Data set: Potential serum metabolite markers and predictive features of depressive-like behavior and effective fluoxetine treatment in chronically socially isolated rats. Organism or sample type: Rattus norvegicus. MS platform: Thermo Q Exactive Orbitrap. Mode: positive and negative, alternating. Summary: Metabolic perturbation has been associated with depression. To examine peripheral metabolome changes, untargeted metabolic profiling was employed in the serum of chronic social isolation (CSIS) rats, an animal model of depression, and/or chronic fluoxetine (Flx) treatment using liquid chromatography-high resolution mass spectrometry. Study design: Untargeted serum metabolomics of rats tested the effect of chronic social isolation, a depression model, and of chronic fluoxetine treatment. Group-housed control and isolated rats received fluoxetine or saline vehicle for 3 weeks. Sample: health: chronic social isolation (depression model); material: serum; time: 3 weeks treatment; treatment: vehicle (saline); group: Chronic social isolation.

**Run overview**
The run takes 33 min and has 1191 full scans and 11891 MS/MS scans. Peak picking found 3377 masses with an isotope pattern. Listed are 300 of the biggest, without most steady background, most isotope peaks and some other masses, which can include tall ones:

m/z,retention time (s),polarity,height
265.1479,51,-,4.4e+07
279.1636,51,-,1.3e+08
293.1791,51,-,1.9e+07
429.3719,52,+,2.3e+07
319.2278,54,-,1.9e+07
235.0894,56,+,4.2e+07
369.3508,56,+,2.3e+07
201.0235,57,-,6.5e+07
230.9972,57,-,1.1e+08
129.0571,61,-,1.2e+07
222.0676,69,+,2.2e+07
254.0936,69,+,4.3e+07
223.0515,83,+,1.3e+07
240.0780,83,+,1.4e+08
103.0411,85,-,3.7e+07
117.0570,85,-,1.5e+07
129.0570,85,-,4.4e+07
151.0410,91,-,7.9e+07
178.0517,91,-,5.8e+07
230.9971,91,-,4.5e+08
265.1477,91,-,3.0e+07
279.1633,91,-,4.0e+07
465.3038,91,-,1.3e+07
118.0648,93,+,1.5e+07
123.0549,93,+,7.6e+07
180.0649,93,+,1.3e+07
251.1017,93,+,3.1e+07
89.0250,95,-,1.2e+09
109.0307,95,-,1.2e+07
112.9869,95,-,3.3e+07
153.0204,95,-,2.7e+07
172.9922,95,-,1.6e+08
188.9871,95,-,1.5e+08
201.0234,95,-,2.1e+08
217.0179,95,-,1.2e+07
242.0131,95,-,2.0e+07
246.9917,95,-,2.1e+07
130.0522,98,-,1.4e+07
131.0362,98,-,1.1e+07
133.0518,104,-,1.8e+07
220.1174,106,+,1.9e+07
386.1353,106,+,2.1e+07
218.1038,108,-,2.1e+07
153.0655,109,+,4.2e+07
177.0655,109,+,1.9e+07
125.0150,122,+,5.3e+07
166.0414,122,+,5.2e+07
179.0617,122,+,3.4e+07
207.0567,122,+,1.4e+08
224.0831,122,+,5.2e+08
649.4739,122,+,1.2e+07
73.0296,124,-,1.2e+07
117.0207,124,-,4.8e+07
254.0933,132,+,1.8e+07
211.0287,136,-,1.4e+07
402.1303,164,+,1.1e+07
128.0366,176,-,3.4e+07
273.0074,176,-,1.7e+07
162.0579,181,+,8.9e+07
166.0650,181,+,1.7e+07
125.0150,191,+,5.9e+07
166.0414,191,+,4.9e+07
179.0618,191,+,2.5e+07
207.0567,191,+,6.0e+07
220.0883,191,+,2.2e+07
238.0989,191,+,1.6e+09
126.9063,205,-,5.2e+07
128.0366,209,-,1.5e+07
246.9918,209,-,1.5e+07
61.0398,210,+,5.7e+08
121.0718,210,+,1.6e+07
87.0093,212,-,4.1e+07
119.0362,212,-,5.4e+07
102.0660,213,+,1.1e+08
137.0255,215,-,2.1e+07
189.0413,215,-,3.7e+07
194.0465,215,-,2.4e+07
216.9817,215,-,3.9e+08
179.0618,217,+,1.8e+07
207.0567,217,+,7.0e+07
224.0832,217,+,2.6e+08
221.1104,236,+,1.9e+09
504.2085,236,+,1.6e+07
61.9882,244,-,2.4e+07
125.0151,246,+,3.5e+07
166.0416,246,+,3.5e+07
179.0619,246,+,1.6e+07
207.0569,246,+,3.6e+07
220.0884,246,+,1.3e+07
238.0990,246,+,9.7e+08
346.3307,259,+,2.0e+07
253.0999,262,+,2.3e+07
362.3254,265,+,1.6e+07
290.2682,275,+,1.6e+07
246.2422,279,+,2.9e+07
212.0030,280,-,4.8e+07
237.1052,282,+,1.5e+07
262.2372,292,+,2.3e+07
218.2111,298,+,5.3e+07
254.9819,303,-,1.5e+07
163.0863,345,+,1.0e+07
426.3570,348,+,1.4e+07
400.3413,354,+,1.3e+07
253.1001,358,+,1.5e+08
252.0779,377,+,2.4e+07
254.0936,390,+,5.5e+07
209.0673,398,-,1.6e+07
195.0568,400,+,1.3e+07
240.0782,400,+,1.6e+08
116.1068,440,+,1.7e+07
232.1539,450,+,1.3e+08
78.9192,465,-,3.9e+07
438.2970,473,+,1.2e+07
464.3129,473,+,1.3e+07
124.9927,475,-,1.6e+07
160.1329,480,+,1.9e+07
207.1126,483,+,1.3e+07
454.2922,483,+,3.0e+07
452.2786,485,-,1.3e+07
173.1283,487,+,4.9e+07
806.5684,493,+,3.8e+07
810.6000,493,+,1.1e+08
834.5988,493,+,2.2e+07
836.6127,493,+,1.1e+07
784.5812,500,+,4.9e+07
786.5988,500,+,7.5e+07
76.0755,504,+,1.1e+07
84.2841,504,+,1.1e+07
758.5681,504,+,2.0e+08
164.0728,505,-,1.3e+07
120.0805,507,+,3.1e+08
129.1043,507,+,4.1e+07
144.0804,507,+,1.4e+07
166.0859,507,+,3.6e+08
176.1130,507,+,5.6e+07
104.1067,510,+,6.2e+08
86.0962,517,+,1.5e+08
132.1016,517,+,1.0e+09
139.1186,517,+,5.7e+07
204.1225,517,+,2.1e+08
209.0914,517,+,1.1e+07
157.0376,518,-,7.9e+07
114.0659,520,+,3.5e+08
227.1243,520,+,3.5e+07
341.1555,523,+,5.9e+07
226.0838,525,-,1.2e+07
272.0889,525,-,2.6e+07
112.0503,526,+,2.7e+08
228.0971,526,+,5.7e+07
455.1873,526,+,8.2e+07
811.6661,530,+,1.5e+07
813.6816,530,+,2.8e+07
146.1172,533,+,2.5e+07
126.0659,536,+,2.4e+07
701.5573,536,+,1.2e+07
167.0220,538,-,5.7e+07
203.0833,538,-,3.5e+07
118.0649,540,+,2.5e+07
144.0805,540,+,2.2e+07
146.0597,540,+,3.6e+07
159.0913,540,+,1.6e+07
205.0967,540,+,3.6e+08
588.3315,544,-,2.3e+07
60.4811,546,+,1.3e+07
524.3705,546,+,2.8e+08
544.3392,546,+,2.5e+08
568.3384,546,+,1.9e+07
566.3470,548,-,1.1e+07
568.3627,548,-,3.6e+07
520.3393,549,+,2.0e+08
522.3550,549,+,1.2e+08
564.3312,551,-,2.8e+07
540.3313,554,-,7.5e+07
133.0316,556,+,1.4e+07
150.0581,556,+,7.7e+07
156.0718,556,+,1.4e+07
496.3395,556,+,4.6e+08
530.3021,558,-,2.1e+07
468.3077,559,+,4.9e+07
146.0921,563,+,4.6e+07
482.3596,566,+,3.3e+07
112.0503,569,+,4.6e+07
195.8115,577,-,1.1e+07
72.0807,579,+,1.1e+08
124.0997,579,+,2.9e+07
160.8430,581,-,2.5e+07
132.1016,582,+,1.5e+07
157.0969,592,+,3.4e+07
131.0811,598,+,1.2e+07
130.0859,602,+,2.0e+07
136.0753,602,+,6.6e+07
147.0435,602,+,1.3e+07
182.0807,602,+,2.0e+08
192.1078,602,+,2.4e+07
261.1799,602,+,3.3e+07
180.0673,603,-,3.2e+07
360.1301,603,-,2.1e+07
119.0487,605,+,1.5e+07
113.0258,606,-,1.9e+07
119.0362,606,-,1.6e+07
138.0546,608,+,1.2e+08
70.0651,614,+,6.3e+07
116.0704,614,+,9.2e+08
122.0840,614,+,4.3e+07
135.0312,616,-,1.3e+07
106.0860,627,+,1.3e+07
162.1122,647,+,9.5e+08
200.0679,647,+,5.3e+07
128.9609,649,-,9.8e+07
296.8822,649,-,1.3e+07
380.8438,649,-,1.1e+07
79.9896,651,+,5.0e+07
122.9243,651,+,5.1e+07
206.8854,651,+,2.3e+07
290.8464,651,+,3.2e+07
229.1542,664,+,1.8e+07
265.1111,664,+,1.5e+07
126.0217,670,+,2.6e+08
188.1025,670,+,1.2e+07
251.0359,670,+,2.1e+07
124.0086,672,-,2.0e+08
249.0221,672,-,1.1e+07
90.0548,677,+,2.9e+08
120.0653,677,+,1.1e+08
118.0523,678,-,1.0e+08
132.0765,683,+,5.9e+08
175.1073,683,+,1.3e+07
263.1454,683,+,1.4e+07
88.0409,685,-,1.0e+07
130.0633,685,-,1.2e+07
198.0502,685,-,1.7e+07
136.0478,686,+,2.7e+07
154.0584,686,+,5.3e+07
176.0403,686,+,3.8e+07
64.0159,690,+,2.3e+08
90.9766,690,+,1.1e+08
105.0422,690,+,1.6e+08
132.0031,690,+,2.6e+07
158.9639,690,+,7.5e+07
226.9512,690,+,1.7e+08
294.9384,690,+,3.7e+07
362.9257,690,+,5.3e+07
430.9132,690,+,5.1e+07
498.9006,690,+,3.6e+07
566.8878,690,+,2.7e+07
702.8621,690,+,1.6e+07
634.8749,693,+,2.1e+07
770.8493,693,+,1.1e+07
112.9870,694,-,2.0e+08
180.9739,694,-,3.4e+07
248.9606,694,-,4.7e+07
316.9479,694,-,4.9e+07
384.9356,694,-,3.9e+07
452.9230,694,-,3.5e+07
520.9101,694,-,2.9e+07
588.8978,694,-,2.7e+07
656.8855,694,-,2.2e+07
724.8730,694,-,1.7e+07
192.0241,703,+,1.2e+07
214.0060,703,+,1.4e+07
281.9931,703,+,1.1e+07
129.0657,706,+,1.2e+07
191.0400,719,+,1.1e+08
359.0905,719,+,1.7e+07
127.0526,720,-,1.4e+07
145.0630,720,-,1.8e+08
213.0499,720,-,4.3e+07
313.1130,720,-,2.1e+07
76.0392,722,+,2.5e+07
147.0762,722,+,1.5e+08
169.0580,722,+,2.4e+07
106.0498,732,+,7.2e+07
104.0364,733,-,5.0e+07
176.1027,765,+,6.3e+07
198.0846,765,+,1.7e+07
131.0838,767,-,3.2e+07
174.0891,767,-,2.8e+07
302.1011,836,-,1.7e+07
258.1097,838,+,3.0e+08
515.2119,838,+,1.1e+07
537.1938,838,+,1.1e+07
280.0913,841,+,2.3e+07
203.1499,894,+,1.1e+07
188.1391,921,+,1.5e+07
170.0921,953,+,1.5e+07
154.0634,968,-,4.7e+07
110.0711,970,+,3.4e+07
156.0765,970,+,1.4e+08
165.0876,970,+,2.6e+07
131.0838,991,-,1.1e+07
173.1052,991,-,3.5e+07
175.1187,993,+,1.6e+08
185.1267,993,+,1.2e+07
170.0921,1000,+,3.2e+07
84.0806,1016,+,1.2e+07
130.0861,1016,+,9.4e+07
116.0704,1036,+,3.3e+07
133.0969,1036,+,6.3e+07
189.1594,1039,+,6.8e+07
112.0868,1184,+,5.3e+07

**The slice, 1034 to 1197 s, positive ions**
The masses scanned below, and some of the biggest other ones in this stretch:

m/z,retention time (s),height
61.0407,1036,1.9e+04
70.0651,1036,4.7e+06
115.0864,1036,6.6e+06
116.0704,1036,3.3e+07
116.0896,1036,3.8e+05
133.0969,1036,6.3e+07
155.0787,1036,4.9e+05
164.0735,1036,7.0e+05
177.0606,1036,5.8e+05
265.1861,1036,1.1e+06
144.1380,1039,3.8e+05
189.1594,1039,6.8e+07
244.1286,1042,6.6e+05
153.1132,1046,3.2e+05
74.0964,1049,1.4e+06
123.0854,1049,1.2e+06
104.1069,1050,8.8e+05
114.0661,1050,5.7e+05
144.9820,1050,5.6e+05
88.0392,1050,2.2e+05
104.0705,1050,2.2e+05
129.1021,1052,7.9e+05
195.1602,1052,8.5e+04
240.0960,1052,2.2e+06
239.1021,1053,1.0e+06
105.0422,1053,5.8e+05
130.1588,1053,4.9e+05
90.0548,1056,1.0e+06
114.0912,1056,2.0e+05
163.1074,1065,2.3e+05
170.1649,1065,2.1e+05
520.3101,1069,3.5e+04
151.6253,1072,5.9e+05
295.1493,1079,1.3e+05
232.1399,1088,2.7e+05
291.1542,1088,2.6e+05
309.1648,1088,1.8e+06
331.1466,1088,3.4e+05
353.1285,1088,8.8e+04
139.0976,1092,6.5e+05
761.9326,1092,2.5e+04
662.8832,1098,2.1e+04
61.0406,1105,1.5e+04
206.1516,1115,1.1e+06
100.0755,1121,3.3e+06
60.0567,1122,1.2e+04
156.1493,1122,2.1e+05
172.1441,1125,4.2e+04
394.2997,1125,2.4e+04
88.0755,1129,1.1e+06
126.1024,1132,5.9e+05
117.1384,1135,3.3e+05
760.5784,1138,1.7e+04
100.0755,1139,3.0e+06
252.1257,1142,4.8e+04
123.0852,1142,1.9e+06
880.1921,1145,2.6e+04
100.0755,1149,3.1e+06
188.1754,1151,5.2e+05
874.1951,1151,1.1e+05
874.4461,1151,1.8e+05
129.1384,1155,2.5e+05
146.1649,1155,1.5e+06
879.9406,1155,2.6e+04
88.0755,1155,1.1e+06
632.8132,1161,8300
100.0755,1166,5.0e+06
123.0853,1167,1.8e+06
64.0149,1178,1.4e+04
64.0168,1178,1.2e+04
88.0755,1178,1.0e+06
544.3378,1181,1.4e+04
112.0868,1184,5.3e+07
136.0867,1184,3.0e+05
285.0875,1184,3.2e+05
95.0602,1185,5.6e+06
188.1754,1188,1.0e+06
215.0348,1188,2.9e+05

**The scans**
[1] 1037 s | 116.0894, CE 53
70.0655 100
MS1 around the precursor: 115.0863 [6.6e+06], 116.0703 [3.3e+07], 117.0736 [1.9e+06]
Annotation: Composition C5H11N2O+; not identified further. (p = 0.96) Class: Carboxylic acids and derivatives. The selected precursor is its M+1 isotope peak. The spectrum may be mixed.

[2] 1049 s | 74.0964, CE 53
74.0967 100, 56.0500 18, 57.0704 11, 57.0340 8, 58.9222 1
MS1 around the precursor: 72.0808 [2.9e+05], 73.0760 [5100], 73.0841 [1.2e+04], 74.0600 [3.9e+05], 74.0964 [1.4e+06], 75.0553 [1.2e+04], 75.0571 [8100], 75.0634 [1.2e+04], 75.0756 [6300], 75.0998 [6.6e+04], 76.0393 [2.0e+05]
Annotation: Tentative composition C4H12N+.

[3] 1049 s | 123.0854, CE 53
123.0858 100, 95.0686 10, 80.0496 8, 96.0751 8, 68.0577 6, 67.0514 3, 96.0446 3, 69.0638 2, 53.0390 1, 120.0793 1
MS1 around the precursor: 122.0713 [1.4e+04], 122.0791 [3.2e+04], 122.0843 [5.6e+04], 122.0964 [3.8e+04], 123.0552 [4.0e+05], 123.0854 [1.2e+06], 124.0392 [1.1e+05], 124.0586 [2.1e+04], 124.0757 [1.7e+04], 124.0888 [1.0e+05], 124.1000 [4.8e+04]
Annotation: Losses from the precursor: HCN to 96.0751. Formula: undetermined. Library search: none.

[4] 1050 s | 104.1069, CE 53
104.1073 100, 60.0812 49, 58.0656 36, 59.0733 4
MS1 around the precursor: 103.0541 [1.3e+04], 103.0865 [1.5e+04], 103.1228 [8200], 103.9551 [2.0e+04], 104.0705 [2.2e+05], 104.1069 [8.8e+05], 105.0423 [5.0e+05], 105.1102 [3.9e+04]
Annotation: [M]+ of C5H14NO; best candidate, uncertain: Choline, C[N+](C)(C)CCO. (p = 0.59). Class: Organonitrogen compounds.
Ranked candidates for C5H14NO [M]+:
Choline, C[N+](C)(C)CCO (59%)
not listed (41%)
Fragment ions:
104.1073 = precursor
60.0812 = C3H10N+ loss of C2H4O
58.0656 = C3H8N+ loss of C2H6O

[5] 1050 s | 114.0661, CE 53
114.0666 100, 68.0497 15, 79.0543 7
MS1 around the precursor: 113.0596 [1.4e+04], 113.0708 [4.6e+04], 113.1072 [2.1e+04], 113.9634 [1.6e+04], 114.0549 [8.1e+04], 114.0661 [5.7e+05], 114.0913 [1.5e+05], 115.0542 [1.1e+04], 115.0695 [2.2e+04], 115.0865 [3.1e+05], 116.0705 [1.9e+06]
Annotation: Composition C4H8N3O+; not identified further. A better scan would help confirm this.

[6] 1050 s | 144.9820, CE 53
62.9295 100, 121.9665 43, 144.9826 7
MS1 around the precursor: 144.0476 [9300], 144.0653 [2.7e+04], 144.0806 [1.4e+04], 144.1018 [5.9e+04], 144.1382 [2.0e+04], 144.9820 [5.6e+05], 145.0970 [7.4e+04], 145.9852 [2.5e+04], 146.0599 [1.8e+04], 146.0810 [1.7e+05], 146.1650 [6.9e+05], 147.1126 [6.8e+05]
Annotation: Reads as inorganic or metal-containing ion. A better scan would help confirm this. (p = 0.78)

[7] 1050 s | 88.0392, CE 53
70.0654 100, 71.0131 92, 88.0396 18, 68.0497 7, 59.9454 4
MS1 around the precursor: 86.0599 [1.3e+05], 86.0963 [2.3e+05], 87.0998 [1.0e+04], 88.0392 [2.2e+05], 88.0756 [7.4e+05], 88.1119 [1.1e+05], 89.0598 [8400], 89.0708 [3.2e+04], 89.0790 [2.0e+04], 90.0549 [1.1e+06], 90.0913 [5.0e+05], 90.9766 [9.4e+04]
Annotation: Composition C3H6NO2+; not identified further. The spectrum may be mixed.

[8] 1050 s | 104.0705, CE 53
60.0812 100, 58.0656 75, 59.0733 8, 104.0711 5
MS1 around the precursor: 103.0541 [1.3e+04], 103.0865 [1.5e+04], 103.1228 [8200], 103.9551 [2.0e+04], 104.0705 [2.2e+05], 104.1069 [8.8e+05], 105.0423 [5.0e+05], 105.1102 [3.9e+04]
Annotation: C4H10NO2+; most likely C4H9NO2 as [M+H]+. No structure assigned. (p = 0.74) The spectrum may be mixed.
Fragment ions:
104.0711 = precursor
60.0812 = C3H10N+ loss of CO2
58.0656 = C3H8N+ loss of CH2O2

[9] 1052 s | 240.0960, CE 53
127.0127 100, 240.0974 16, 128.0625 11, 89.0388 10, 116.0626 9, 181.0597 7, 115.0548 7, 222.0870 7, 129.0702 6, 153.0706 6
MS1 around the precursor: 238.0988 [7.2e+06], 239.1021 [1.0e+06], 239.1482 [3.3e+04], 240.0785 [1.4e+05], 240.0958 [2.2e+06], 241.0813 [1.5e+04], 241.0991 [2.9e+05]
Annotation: Composition C13H17ClNO+; not identified further. The selected precursor is its M+2 isotope peak.

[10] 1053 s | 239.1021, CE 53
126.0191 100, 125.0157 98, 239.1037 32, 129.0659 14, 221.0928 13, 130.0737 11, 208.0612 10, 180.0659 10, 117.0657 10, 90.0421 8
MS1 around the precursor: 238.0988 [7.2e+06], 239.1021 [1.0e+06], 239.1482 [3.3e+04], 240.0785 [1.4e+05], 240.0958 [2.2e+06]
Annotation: Composition C13H17ClNO+; not identified further. The selected precursor is its M+1 isotope peak.

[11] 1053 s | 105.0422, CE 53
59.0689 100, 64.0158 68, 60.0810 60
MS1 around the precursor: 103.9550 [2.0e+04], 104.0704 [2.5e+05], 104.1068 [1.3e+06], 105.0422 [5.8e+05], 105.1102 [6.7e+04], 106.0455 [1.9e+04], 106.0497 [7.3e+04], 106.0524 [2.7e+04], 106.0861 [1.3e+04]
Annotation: Tentative composition C4H6N2Na+.

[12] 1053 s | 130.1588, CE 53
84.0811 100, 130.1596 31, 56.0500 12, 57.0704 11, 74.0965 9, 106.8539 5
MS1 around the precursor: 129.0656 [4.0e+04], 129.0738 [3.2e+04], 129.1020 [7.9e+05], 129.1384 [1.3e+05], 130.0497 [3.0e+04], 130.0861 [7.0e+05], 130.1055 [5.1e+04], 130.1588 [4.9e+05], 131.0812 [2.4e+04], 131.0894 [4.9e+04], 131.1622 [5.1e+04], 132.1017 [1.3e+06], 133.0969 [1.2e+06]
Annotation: Tentative composition C8H20N+. Some main peaks are unassigned, so the spectrum may be mixed. The spectrum may be mixed.

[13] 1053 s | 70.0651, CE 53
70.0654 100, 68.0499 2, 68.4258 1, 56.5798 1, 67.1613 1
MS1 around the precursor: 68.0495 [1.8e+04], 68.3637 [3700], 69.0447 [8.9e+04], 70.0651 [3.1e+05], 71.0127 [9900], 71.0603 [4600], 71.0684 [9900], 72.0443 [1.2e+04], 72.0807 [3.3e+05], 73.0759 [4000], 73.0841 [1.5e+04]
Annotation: Composition C4H8N+; not identified further. Possibly formed in the source.

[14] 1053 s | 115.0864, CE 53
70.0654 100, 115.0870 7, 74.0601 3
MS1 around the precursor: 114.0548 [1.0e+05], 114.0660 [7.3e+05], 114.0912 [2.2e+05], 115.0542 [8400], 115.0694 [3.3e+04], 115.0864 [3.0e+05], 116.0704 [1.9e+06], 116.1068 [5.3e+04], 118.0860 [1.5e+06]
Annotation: C5H11N2O+; most likely C5H10N2O as [M+H]+. No structure assigned. (p = 0.71). Class: Carboxylic acids and derivatives. A better scan would help confirm this.
Ranked candidates for C5H10N2O [M+H]+:
prolinamide, NC(=O)C1CCCN1 (24%)
3-aminopiperidin-2-one, NC1CCCNC1=O (4%)
not listed (72%)
Fragment ions:
115.0870 = precursor
70.0654 = C4H8N+ loss of CH3NO

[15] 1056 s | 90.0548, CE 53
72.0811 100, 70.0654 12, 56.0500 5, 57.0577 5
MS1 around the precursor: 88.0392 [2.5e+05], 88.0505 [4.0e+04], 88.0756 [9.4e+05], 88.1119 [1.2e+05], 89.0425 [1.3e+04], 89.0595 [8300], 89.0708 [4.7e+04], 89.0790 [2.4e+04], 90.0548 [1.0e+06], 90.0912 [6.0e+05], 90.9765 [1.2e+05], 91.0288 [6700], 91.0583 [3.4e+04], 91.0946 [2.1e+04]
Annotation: Tentative composition C3H8NO2+. Some main peaks are unassigned, so the spectrum may be mixed.

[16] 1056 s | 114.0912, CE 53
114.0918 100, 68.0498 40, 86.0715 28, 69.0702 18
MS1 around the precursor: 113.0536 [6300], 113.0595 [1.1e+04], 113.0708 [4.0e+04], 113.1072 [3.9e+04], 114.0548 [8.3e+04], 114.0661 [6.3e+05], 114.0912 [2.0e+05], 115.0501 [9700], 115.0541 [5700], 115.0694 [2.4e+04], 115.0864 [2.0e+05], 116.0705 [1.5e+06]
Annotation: C6H12NO+; most likely C6H11NO as [M+H]+. No structure assigned. (p = 0.87) The spectrum may be mixed.
Ranked candidates for C6H11NO [M+H]+:
2-ethyl-2-hydroxybutanenitrile, CCC(O)(C#N)CC (20%)
1-(2,5-dihydro-1H-pyrrol-2-yl)ethanol, CC(O)C1C=CCN1 (5%)
not listed (75%)
Fragment ions:
114.0918 = precursor
69.0702 = C5H9+ loss of CH3NO
68.0498 = C4H6N+ loss of C2H6O

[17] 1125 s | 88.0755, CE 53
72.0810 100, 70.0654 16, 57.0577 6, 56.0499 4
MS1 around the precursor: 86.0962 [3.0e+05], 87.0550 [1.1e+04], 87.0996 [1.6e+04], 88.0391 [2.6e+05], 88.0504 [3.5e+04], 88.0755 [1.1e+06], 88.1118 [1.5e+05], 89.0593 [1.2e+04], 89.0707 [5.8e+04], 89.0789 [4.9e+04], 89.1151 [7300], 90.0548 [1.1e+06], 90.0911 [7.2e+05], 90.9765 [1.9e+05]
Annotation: C4H10NO+; most likely C4H9NO as [M+H]+. No structure assigned.

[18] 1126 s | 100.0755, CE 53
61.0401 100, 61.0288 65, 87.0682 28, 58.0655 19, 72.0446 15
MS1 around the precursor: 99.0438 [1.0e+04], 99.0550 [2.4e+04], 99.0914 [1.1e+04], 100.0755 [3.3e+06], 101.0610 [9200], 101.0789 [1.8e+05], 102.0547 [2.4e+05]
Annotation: Composition C5H10NO+; not identified further. Some main peaks are unassigned, so the spectrum may be mixed.

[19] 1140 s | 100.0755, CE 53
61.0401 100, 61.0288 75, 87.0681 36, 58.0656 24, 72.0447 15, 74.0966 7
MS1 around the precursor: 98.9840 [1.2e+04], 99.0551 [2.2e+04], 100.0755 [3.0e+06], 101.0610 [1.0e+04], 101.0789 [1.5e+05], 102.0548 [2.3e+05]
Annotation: Composition C5H10NO+; not identified further. Some main peaks are unassigned, so the spectrum may be mixed.

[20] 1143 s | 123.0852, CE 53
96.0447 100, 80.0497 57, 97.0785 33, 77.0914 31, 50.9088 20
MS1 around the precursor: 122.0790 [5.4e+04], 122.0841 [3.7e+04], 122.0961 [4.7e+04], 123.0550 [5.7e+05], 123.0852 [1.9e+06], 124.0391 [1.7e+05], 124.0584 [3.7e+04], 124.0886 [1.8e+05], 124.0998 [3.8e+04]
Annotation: Formula: undetermined. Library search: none.

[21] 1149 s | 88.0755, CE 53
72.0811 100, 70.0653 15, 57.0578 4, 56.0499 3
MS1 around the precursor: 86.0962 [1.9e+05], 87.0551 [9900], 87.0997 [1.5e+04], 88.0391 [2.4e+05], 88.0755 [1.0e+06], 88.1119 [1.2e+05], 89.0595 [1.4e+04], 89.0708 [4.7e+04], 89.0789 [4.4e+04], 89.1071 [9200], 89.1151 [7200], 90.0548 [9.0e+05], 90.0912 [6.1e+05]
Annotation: Composition C4H10NO+; not identified further.

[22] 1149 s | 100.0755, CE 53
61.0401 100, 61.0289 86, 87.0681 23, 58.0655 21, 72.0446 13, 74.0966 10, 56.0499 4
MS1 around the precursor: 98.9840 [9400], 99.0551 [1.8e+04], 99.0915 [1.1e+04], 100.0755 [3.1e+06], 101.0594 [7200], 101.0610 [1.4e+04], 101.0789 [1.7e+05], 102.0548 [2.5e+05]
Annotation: Composition C5H10NO+; not identified further. Possibly formed in the source. Some main peaks are unassigned, so the spectrum may be mixed.

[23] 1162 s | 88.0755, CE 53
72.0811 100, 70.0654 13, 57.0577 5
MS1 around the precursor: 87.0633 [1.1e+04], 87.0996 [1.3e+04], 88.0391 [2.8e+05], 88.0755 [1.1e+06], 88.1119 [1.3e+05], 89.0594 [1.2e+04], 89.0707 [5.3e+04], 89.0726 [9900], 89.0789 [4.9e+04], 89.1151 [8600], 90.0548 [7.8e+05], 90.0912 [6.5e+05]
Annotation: C4H10NO+; most likely C4H9NO as [M+H]+. No structure assigned.

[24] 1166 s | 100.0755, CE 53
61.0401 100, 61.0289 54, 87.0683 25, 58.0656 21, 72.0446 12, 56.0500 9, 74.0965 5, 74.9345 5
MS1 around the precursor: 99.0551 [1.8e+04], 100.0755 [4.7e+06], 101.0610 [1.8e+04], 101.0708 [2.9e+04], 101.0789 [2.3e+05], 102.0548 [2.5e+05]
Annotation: Composition C5H10NO+; not identified further. Some main peaks are unassigned, so the spectrum may be mixed.

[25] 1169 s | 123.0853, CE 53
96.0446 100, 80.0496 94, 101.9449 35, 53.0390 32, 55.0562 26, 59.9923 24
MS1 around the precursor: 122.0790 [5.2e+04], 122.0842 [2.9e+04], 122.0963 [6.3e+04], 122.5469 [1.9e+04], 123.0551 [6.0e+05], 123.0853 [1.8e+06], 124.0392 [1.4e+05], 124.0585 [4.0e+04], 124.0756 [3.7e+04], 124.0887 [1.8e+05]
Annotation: Formula: undetermined. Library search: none.

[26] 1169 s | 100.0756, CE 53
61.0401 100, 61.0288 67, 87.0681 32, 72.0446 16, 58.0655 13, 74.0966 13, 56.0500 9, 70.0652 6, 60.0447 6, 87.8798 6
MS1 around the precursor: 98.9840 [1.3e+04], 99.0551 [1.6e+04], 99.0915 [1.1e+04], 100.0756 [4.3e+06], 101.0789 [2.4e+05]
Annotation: Composition C5H10NO+; not identified further. Some main peaks are unassigned, so the spectrum may be mixed.

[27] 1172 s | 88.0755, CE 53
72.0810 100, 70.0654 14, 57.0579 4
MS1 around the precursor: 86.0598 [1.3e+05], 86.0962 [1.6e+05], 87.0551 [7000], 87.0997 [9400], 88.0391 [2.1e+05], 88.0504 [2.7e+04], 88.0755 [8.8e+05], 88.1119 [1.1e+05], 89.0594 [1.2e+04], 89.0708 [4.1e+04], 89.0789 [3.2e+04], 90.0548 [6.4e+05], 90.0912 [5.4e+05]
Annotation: C4H10NO+; most likely C4H9NO as [M+H]+. No structure assigned.

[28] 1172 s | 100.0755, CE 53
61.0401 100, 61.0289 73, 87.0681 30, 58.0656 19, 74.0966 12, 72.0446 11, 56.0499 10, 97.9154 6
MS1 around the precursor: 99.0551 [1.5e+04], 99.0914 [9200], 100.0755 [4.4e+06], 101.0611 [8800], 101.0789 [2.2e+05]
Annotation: Composition C5H10NO+; not identified further. Some main peaks are unassigned, so the spectrum may be mixed.

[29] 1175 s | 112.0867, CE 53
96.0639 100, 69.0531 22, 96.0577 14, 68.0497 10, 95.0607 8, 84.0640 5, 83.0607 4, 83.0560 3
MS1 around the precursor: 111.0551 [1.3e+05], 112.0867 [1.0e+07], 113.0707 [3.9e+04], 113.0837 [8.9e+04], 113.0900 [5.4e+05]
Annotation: Composition C5H10N3+; not identified further. Some main peaks are unassigned, so the spectrum may be mixed.

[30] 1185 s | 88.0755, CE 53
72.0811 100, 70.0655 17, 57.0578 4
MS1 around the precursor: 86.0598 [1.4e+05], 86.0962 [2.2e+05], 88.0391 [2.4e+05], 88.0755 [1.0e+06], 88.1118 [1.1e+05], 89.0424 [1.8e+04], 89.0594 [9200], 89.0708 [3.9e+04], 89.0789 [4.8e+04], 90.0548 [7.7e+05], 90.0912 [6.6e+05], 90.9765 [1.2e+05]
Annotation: C4H10NO+; most likely C4H9NO as [M+H]+. No structure assigned.

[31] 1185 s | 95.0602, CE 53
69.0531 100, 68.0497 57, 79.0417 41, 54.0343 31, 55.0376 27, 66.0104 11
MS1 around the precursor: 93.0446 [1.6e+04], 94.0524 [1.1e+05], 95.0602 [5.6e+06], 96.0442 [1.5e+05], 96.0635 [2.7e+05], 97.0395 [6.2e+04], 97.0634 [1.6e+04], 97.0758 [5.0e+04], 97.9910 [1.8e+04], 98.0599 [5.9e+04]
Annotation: Composition C5H7N2+; not identified further. Some main peaks are unassigned, so the spectrum may be mixed.

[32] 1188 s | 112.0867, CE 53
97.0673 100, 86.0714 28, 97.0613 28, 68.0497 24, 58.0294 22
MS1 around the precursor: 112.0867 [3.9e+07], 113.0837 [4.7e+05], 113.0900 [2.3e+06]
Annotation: Tentative composition C5H10N3+. Possibly formed in the source. Some main peaks are unassigned, so the spectrum may be mixed.

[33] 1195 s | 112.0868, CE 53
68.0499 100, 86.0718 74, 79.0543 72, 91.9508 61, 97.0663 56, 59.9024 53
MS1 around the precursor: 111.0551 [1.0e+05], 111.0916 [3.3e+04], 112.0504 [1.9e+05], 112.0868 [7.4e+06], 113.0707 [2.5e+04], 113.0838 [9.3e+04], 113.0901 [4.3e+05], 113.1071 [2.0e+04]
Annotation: Composition C5H10N3+; not identified further. Some main peaks are unassigned, so the spectrum may be mixed.

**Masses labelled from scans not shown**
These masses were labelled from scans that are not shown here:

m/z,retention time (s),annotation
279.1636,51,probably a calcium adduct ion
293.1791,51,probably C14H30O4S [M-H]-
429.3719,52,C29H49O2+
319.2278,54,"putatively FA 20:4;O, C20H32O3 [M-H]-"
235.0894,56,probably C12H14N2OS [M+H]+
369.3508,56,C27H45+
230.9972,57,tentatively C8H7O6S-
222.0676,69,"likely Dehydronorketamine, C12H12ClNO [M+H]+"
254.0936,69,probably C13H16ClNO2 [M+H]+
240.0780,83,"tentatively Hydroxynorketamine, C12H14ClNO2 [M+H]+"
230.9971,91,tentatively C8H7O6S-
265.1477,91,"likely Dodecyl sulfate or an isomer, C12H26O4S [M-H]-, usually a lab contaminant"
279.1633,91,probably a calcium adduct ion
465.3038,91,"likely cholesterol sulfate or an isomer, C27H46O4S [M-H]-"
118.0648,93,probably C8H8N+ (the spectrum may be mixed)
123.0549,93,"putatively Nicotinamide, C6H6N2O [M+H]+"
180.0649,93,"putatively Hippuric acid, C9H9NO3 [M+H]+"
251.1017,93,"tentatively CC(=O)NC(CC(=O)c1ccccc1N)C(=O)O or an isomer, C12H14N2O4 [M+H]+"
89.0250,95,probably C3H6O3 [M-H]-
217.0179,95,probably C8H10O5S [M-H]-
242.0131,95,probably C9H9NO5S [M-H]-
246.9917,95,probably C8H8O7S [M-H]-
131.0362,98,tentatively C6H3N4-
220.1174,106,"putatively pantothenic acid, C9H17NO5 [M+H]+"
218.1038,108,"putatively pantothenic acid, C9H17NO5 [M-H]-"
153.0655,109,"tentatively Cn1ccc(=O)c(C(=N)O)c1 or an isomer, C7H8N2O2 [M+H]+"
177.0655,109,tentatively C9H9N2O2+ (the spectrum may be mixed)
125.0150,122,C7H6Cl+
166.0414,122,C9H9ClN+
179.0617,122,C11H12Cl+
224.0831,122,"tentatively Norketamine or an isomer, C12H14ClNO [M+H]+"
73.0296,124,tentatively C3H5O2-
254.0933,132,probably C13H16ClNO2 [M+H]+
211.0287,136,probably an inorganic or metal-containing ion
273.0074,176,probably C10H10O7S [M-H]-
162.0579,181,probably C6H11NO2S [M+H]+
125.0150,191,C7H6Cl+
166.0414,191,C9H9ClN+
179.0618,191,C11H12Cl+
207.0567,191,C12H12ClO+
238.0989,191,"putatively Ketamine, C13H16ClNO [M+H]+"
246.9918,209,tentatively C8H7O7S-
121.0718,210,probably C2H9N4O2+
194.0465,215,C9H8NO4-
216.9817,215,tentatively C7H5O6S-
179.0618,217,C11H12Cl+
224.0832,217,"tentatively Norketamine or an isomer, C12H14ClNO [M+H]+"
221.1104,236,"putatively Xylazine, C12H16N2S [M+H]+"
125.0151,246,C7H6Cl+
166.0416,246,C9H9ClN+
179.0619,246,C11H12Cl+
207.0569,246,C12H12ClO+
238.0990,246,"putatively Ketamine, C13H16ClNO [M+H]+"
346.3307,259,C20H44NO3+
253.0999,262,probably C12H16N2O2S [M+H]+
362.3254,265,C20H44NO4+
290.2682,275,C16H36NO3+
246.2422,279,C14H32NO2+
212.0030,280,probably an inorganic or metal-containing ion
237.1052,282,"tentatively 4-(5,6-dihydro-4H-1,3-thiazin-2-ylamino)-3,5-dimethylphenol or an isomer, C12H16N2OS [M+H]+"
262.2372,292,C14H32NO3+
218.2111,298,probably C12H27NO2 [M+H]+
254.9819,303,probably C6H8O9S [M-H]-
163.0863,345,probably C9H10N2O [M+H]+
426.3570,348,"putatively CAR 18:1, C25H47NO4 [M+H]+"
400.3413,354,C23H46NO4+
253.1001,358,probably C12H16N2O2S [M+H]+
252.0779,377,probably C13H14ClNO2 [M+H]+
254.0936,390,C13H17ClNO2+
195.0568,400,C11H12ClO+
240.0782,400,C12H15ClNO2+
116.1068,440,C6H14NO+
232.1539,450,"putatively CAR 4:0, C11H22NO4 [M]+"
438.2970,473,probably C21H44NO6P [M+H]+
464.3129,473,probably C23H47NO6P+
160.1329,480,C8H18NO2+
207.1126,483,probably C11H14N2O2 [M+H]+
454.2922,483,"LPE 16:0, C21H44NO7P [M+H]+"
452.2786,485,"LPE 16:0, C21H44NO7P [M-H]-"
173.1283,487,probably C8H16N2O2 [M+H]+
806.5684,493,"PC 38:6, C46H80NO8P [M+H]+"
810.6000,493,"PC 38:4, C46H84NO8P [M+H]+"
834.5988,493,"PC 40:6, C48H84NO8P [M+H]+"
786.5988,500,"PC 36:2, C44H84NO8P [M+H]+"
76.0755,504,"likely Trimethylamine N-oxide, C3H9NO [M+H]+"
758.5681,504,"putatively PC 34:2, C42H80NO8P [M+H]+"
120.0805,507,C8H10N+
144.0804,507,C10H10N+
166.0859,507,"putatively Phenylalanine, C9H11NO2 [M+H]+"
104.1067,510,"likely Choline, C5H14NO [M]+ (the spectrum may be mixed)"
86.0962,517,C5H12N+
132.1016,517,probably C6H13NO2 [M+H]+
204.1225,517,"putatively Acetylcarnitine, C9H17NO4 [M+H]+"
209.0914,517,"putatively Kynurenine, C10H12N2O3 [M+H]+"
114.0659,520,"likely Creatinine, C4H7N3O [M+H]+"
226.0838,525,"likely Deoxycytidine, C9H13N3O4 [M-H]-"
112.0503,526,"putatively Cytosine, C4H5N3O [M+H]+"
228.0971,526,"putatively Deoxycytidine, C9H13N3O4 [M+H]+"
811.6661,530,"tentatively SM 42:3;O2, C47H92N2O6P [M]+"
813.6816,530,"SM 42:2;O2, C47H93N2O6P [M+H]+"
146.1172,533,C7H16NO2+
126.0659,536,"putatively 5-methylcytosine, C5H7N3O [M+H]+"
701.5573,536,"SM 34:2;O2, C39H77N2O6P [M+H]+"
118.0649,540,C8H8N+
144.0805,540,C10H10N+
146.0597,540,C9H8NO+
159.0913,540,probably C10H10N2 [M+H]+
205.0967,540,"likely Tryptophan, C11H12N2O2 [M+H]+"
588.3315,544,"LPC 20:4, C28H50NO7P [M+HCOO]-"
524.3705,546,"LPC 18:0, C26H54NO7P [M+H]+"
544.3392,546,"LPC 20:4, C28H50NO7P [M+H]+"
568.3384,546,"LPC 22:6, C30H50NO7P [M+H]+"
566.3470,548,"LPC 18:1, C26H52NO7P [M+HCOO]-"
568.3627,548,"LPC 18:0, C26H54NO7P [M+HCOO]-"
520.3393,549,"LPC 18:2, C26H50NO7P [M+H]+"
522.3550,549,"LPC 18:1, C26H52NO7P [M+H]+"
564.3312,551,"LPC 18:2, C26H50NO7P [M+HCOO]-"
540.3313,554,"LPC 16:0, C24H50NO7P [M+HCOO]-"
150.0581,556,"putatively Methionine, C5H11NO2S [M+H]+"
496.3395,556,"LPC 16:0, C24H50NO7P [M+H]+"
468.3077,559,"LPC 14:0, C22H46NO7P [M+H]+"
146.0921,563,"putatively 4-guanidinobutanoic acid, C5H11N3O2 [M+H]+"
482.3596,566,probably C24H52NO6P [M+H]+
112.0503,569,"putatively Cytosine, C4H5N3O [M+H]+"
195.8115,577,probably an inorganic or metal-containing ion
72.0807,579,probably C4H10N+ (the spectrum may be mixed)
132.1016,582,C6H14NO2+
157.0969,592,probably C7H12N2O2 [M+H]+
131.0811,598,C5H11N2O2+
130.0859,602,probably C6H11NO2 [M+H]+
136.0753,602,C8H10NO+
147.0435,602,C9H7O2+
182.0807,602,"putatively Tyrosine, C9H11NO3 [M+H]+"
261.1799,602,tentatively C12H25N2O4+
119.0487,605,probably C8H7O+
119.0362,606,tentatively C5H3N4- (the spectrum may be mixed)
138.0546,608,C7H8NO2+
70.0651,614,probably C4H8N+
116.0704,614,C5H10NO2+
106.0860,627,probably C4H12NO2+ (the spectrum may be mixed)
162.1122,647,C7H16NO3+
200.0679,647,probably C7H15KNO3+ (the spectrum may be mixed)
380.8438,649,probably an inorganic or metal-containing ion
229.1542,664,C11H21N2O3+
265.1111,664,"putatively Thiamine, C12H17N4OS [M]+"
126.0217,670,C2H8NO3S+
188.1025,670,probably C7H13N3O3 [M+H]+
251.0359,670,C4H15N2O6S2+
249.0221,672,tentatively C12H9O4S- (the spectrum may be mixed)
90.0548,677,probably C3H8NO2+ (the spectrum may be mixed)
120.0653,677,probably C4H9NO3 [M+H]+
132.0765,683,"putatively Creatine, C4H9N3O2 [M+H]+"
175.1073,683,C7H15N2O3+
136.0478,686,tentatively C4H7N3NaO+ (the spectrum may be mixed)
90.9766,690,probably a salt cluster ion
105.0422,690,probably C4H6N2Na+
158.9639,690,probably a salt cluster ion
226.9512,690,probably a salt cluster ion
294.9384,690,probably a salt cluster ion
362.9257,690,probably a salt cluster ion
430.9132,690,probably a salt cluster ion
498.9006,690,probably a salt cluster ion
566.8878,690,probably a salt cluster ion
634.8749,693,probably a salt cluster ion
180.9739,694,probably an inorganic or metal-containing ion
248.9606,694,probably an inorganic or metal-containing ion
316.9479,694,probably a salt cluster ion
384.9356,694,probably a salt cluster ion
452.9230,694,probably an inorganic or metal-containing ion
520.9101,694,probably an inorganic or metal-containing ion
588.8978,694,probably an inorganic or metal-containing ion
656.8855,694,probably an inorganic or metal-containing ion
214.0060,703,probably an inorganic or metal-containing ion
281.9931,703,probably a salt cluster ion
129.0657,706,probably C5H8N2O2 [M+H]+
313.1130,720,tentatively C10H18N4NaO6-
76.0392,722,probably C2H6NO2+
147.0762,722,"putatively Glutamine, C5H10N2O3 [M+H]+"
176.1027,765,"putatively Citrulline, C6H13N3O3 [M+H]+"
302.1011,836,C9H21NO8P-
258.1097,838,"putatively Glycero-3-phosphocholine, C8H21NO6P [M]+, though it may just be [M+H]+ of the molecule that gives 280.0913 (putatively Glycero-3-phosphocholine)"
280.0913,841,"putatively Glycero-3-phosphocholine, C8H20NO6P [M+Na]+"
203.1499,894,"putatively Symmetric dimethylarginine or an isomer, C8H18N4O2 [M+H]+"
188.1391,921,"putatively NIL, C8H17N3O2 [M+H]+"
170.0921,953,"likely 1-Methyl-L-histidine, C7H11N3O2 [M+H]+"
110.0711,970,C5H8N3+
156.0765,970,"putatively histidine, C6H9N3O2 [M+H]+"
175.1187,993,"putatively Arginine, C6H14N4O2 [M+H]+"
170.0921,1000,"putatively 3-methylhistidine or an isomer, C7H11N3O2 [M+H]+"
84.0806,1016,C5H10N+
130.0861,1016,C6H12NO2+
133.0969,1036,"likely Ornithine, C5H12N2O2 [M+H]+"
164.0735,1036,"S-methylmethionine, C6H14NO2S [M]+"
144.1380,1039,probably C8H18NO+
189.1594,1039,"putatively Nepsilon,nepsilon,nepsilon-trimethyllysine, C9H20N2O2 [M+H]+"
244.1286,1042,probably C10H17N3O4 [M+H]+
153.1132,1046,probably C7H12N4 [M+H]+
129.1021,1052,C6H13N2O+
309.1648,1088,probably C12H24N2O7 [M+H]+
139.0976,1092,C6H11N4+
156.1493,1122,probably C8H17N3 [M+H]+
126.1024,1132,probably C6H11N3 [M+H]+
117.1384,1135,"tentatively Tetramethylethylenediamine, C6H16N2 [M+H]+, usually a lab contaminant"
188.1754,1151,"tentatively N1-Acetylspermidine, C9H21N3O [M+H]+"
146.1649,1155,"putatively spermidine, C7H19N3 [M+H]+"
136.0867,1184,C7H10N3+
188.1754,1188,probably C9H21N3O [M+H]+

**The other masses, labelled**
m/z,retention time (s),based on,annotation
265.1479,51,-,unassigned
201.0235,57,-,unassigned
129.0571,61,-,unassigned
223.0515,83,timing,probably [M+H-NH3]+ of the molecule that gives 240.0780 (tentatively Hydroxynorketamine)
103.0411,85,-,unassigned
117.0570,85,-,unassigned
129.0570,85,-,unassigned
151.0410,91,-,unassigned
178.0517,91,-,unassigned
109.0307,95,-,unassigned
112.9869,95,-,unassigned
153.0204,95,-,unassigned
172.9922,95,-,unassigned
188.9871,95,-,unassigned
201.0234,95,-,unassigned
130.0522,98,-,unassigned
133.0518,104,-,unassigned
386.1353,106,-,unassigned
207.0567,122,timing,probably [M+H-NH3]+ of the molecule that gives 224.0831 (tentatively Norketamine or an isomer)
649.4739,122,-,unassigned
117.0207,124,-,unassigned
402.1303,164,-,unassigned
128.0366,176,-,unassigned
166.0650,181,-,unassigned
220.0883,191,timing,probably [M+H-H2O]+ of the molecule that gives 238.0989 (putatively Ketamine)
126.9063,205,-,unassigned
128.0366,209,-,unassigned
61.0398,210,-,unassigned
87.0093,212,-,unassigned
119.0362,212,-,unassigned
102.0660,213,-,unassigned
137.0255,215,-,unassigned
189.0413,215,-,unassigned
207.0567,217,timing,probably [M+H-NH3]+ of the molecule that gives 224.0832 (tentatively Norketamine or an isomer)
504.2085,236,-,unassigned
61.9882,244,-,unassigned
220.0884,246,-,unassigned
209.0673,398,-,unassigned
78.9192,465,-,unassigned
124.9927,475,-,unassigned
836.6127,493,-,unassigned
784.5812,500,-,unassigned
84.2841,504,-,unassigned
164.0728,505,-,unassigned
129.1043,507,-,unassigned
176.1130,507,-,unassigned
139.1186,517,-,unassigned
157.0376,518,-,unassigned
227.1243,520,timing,probably [2M+H]+ of the molecule that gives 114.0659 (likely Creatinine)
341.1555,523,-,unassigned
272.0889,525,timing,probably [M+HCOO]- of the molecule that gives 226.0838 (likely Deoxycytidine)
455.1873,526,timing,probably [2M+H]+ of the molecule that gives 228.0971 (putatively Deoxycytidine)
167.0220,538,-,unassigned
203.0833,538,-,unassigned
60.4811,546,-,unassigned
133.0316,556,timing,probably [M+H-NH3]+ of the molecule that gives 150.0581 (putatively Methionine)
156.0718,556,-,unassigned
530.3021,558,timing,probably [M+Cl]- of the molecule that gives 540.3313 (LPC 16:0)
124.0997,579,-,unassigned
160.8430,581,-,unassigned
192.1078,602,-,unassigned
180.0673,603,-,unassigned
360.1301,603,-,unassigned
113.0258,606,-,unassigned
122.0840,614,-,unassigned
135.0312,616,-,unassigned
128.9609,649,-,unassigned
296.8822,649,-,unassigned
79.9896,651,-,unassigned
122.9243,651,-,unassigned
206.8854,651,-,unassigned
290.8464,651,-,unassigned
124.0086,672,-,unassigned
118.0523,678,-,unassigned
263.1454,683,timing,probably [2M+H]+ of the molecule that gives 132.0765 (putatively Creatine)
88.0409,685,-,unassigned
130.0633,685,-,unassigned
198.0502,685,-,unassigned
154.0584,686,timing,probably [M+Na]+ of the molecule that gives 132.0765 (putatively Creatine)
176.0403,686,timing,probably [M+2Na-H]+ of the molecule that gives 132.0765 (putatively Creatine)
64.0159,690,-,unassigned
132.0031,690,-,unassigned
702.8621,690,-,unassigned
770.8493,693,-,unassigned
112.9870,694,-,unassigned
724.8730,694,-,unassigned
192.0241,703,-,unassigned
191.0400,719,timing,probably [M+2Na-H]+ of the molecule that gives 147.0762 (putatively Glutamine)
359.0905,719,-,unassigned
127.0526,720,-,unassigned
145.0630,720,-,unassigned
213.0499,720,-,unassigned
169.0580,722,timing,probably [M+Na]+ of the molecule that gives 147.0762 (putatively Glutamine)
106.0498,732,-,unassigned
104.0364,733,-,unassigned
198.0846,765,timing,probably [M+Na]+ of the molecule that gives 176.1027 (putatively Citrulline)
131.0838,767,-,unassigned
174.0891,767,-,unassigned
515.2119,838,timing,probably [2M+H]+ of the molecule that gives 280.0913 (putatively Glycero-3-phosphocholine)
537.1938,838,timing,probably [2M+Na]+ of the molecule that gives 280.0913 (putatively Glycero-3-phosphocholine)
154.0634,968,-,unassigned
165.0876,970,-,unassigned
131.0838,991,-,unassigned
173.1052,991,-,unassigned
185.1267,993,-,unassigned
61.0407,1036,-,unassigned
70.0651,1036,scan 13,probably C4H8N+
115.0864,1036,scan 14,probably C5H10N2O [M+H]+
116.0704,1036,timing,probably [M+H-NH3]+ of the molecule that gives 133.0969 (likely Ornithine)
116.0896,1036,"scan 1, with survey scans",probably an isotope peak of 115.0864
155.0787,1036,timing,probably [M+Na]+ of the molecule that gives 133.0969 (likely Ornithine)
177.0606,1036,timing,probably [M+2Na-H]+ of the molecule that gives 133.0969 (likely Ornithine)
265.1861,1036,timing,probably [2M+H]+ of the molecule that gives 133.0969 (likely Ornithine)
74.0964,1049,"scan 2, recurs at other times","tentatively C4H12N+ (perhaps background, or a peak's tail)"
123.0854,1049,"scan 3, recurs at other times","unassigned (perhaps background, or a peak's tail)"
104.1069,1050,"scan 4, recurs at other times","tentatively Choline, C5H14NO [M]+ (perhaps background, or a peak's tail)"
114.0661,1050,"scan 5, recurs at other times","probably C4H8N3O+ (perhaps background, or a peak's tail)"
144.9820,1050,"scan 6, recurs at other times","probably an inorganic or metal-containing ion (perhaps background, or a peak's tail)"
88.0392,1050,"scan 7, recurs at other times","probably C3H6NO2+ (the spectrum may be mixed) (perhaps background, or a peak's tail)"
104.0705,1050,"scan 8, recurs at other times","probably C4H9NO2 [M+H]+ (the spectrum may be mixed) (perhaps background, or a peak's tail)"
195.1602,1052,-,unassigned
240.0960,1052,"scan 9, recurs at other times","perhaps an isotope peak of C13H17ClNO+ (perhaps background, or a peak's tail)"
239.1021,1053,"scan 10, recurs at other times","perhaps an isotope peak of C13H17ClNO+ (perhaps background, or a peak's tail)"
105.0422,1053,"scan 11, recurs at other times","tentatively C4H6N2Na+ (perhaps background, or a peak's tail)"
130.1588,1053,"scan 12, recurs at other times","tentatively C8H20N+ (the spectrum may be mixed) (perhaps background, or a peak's tail)"
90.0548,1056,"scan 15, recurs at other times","tentatively C3H8NO2+ (the spectrum may be mixed) (perhaps background, or a peak's tail)"
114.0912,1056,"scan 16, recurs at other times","probably C6H11NO [M+H]+ (the spectrum may be mixed) (perhaps background, or a peak's tail)"
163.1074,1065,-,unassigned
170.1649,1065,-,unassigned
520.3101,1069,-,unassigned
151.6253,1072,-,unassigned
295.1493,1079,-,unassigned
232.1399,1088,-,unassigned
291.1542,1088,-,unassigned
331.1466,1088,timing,probably [M+Na]+ of the molecule that gives 309.1648 (C12H24N2O7)
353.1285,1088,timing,probably [M+2Na-H]+ of the molecule that gives 309.1648 (C12H24N2O7)
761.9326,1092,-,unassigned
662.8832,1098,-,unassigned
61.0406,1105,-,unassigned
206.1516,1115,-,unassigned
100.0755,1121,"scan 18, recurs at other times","probably C5H10NO+ (the spectrum may be mixed) (perhaps background, or a peak's tail)"
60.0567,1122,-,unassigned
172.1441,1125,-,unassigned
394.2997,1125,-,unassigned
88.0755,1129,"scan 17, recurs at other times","probably C4H9NO [M+H]+ (perhaps background, or a peak's tail)"
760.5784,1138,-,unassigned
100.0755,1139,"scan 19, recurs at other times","probably C5H10NO+ (the spectrum may be mixed) (perhaps background, or a peak's tail)"
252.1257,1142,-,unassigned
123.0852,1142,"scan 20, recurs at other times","unassigned (perhaps background, or a peak's tail)"
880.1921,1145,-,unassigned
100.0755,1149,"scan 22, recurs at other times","probably C5H10NO+ (the spectrum may be mixed) (perhaps background, or a peak's tail)"
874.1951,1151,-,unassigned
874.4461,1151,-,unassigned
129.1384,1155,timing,probably [M+H-NH3]+ of the molecule that gives 146.1649 (putatively spermidine)
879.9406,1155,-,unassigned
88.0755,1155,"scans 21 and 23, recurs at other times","probably C4H9NO [M+H]+ (perhaps background, or a peak's tail)"
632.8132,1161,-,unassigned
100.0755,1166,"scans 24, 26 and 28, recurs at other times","probably C5H10NO+ (the spectrum may be mixed) (perhaps background, or a peak's tail)"
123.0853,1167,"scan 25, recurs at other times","unassigned (perhaps background, or a peak's tail)"
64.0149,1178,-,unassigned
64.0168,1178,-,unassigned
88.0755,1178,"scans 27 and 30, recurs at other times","probably C4H9NO [M+H]+ (perhaps background, or a peak's tail)"
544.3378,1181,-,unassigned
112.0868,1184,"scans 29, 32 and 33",probably C5H10N3+ (the spectrum may be mixed)
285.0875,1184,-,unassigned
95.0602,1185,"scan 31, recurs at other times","probably C5H7N2+ (the spectrum may be mixed) (perhaps background, or a peak's tail)"
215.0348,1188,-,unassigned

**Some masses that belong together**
- At 83 s, 2 masses probably come from one molecule, tentatively Hydroxynorketamine (C12H14ClNO2): 240.0780 [M+H]+ and 223.0515 [M+H-NH3]+.
- At 122 s, 2 masses probably come from one molecule, tentatively Norketamine or an isomer (C12H14ClNO): 224.0831 [M+H]+ and 207.0567 [M+H-NH3]+.
- At 191 s, 2 masses probably come from one molecule, putatively Ketamine (C13H16ClNO): 238.0989 [M+H]+ and 220.0883 [M+H-H2O]+.
- At 217 s, 2 masses probably come from one molecule, tentatively Norketamine or an isomer (C12H14ClNO): 224.0832 [M+H]+ and 207.0567 [M+H-NH3]+.
- At 520 s, 2 masses probably come from one molecule, likely Creatinine (C4H7N3O): 114.0659 [M+H]+ and 227.1243 [2M+H]+.
- At 525 s, 2 masses probably come from one molecule, likely Deoxycytidine (C9H13N3O4): 226.0838 [M-H]- and 272.0889 [M+HCOO]-.
- At 526 s, 2 masses probably come from one molecule, putatively Deoxycytidine (C9H13N3O4): 228.0971 [M+H]+ and 455.1873 [2M+H]+.
- At 554 s, 2 masses probably come from one molecule, LPC 16:0 (C24H50NO7P): 540.3313 [M+HCOO]- and 530.3021 [M+Cl]-.
- At 556 s, 2 masses probably come from one molecule, putatively Methionine (C5H11NO2S): 150.0581 [M+H]+ and 133.0316 [M+H-NH3]+.
- At 683 s, 4 masses probably come from one molecule, putatively Creatine (C4H9N3O2): 132.0765 [M+H]+, 154.0584 [M+Na]+, 176.0403 [M+2Na-H]+ and 263.1454 [2M+H]+.
- At 722 s, 3 masses probably come from one molecule, putatively Glutamine (C5H10N2O3): 147.0762 [M+H]+, 169.0580 [M+Na]+ and 191.0400 [M+2Na-H]+.
- At 765 s, 2 masses probably come from one molecule, putatively Citrulline (C6H13N3O3): 176.1027 [M+H]+ and 198.0846 [M+Na]+.
- At 841 s, 3 masses probably come from one molecule, putatively Glycero-3-phosphocholine (C8H20NO6P): 280.0913 [M+Na]+, 515.2119 [2M+H]+ and 537.1938 [2M+Na]+.
- At 1036 s, 5 masses probably come from one molecule, likely Ornithine (C5H12N2O2): 133.0969 [M+H]+, 155.0787 [M+Na]+, 177.0606 [M+2Na-H]+, 265.1861 [2M+H]+ and 116.0704 [M+H-NH3]+.
- At 1088 s, 3 masses probably come from one molecule, C12H24N2O7: 309.1648 [M+H]+, 331.1466 [M+Na]+ and 353.1285 [M+2Na-H]+.
- At 1155 s, 2 masses probably come from one molecule, putatively spermidine (C7H19N3): 146.1649 [M+H]+ and 129.1384 [M+H-NH3]+.